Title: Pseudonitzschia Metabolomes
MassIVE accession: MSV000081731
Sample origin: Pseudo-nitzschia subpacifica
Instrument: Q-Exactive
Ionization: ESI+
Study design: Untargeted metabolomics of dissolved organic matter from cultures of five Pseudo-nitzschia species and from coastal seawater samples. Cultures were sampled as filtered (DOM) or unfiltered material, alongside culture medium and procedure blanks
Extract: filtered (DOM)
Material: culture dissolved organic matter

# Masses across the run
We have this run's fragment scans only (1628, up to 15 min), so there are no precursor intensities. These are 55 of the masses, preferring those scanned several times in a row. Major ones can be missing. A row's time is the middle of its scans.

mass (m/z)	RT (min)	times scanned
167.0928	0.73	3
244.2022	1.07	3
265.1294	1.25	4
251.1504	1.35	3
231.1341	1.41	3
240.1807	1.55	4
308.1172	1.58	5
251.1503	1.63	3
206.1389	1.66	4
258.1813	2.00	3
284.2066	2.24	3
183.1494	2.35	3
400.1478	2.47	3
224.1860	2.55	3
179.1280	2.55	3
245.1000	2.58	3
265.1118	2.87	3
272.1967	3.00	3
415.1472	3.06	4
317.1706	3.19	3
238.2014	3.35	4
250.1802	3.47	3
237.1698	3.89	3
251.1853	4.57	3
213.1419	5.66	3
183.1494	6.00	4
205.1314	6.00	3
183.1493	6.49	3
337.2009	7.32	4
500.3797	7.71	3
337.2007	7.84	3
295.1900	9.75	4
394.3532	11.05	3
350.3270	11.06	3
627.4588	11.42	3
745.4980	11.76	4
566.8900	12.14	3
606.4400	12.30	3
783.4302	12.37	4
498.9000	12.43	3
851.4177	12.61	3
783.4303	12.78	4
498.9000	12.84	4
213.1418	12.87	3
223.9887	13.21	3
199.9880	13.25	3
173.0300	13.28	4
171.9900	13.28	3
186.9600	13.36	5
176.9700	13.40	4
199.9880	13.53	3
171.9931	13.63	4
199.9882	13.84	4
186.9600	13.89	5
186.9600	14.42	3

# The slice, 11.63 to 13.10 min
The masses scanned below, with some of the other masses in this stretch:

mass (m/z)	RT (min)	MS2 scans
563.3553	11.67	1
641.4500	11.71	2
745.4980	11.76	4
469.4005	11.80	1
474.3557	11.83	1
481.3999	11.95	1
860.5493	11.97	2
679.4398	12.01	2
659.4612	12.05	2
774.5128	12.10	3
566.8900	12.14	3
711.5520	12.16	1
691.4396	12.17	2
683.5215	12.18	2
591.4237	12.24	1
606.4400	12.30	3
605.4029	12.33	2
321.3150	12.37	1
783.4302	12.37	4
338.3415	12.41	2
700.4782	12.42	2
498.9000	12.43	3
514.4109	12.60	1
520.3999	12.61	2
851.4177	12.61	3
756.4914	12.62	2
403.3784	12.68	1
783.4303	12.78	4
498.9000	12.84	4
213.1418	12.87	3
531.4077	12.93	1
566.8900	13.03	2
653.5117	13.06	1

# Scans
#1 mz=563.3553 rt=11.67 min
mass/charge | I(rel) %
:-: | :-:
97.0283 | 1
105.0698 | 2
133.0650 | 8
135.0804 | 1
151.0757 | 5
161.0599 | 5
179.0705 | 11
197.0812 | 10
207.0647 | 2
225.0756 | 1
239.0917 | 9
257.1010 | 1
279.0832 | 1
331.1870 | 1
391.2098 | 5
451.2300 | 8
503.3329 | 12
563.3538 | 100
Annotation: Ion formula probably C30H52NaO8+. Another ion of the same compound would help confirm this.
Annotated peaks:
  97.0283: C5H5O2+
  105.0698: C8H9+
  133.0650: C9H9O+
  135.0804: C9H11O+
  151.0757: C9H11O2+
  161.0599: C10H9O2+
  179.0705: C10H11O3+
  197.0812: C10H13O4+
  207.0647: C11H11O4+
  225.0756: C11H13O5+
  239.0917: C12H15O5+
  391.2098: C20H32NaO6+
  451.2300: C22H36NaO8+
  563.3538: C30H52NaO8+ (precursor)

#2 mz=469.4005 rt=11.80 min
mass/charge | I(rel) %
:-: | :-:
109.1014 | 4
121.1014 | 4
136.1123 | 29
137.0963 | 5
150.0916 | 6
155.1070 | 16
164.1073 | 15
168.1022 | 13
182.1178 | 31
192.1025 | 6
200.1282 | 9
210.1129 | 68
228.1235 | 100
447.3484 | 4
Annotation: Best formula C27H52N2O4 as [M+H]+; not identified further.
Annotated peaks:
  109.1014: C8H13+
  121.1014: C9H13+
  136.1123: C9H14N+
  137.0963: C9H13O+
  150.0916: C9H12NO+
  155.1070: C9H15O2+
  164.1073: C10H14NO+
  168.1022: C9H14NO2+
  182.1178: C10H16NO2+
  192.1025: C11H14NO2+
  200.1282: C10H18NO3+
  210.1129: C11H16NO3+
  228.1235: C11H18NO4+

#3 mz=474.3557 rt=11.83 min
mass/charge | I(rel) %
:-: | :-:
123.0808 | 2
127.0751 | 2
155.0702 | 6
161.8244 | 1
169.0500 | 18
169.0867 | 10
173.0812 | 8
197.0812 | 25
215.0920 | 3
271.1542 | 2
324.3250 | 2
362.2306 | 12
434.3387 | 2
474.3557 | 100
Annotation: By mass alone: 173.0812 C8H13O4+, 169.0867 C9H13O3+, 169.0500 C8H9O4+, 155.0702 C8H11O3+, 127.0751 C7H11O2+, 123.0808 C8H11O+.

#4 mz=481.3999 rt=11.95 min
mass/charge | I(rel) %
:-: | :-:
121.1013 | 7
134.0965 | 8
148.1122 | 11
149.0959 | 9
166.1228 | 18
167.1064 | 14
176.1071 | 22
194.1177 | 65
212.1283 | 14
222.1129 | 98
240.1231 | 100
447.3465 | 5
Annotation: Likely formula C28H49NO4 ([M+NH4]+, ion C28H53N2O4+).
Annotated peaks:
  121.1013: C9H13+
  134.0965: C9H12N+
  148.1122: C10H14N+
  149.0959: C10H13O+
  166.1228: C10H16NO+
  167.1064: C10H15O2+
  176.1071: C11H14NO+
  194.1177: C11H16NO2+
  212.1283: C11H18NO3+
  222.1129: C12H16NO3+
  240.1231: C12H18NO4+

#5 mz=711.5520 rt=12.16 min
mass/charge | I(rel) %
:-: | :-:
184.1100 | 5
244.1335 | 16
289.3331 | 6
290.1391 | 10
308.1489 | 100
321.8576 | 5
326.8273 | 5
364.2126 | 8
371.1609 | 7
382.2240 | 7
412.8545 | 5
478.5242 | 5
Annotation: Ranked ion formulas (unconfirmed): C40H75N2O8+, score 0.51. Under C40H75N2O8+: fragments: 382.2240 C20H32NO6+, 364.2126 C20H30NO5+, 308.1489 C16H22NO5+, 290.1391 C16H20NO4+, 244.1335 C15H18NO2+.

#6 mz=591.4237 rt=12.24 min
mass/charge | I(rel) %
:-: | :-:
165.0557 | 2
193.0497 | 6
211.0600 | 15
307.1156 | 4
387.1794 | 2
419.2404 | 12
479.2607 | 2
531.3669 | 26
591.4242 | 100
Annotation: Ranked ion formulas (unconfirmed): C33H60NaO7+, score 0.56. The first would be C33H60O7 as [M+Na]+. Under C33H60NaO7+: peaks explained: 531.3669 C30H52NaO6+, 419.2404 C22H36NaO6+, 307.1156 C14H20NaO6+, 211.0600 C10H11O5+, 193.0497 C10H9O4+, 165.0557 C9H9O3+.

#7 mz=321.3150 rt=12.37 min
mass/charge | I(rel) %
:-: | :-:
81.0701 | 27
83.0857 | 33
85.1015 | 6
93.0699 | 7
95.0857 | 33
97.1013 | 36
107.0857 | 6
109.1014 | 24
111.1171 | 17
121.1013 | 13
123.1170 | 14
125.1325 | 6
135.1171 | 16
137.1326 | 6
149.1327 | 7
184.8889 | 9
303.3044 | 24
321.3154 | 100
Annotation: Composition C22H41O+; not identified further. Likely class: Fatty Acyls.
Annotated peaks:
  81.0701: C6H9+
  83.0857: C6H11+
  85.1015: C6H13+
  93.0699: C7H9+
  95.0857: C7H11+
  97.1013: C7H13+
  107.0857: C8H11+
  109.1014: C8H13+
  111.1171: C8H15+
  121.1013: C9H13+
  123.1170: C9H15+
  125.1325: C9H17+
  135.1171: C10H15+
  137.1326: C10H17+
  149.1327: C11H17+
  303.3044: C22H39+ loss of H2O
  321.3154: C22H41O+ (precursor)

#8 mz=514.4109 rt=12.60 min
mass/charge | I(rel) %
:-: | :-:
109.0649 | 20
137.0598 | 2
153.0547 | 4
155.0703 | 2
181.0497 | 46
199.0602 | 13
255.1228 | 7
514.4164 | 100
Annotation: By mass alone: 155.0703 C8H11O3+, 153.0547 C8H9O3+, 109.0649 C7H9O+.

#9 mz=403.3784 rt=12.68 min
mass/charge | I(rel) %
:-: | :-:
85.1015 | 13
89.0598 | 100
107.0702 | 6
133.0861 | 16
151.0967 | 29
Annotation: Composition C24H51O4+; not identified further. Likely class: Organooxygen compounds.
Annotated peaks:
  85.1015: C6H13+
  107.0702: C4H11O3+
  151.0967: C6H15O4+

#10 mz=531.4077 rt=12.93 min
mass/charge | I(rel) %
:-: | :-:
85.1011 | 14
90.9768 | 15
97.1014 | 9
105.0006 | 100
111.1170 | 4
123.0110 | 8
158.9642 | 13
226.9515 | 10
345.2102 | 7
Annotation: Likely formula C30H58O5S ([M+H]+, ion C30H59O5S+). Likely class: Carboxylic acids and derivatives.
Annotated peaks:
  85.1011: C6H13+
  97.1014: C7H13+
  105.0006: C3H5O2S+
  111.1170: C8H15+
  123.0110: C3H7O3S+
  345.2102: C18H33O4S+
Structure candidates for C30H58O5S [M+H]+, most likely first:
  Didodecyl 3,3'-sulphinylbispropionate, CCCCCCCCCCCCOC(=O)CC[S+]([O-])CCC(=O)OCCCCCCCCCCCC 0.20
  CCCCCCCCCCCCOC(=O)CCSCC(O)C(=O)OCCCCCCCCCCCC 0.07
  CCCCCCCCCCCCOC(=O)CCSCCC(=O)OCCCCCCCCCCCCO (in silico) 0.06
  CCCCCCCCCCCCOC(=O)CCSCCC(=O)OCCCCCCC(O)CCCCC 0.05
  other 0.62

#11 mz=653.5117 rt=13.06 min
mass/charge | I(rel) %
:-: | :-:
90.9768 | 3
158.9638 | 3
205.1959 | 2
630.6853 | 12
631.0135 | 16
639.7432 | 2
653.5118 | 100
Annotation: Reads as inorganic or metal-containing ion.

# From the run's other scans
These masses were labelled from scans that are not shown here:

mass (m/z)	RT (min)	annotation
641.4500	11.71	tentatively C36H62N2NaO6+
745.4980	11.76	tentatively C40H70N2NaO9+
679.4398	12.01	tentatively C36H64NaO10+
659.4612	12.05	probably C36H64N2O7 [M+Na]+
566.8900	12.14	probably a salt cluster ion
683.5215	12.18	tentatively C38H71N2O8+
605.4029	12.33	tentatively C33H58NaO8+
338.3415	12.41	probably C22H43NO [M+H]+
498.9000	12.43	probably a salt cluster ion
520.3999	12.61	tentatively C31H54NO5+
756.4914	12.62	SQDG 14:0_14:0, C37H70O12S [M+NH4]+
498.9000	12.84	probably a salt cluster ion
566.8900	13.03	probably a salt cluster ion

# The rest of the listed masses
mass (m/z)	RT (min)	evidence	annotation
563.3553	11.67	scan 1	tentatively C30H52NaO8+
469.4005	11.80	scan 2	probably C27H52N2O4 [M+H]+
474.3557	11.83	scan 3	not assigned
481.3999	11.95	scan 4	probably C28H49NO4 [M+NH4]+
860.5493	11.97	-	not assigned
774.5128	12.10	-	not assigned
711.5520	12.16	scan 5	not assigned
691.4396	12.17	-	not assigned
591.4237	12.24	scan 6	not assigned
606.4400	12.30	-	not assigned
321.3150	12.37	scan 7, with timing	probably [M+H-NH3]+ of the molecule that gives 338.3415 (C22H43NO)
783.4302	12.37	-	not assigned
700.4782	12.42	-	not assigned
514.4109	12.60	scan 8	not assigned
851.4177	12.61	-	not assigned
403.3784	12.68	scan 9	C24H51O4+
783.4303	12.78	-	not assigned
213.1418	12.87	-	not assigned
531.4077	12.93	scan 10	probably C30H58O5S [M+H]+
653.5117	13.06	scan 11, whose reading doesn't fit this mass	not assigned

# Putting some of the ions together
- At 12.41 min, 2 masses probably come from one molecule, C22H43NO: 338.3415 [M+H]+ and 321.3150 [M+H-NH3]+.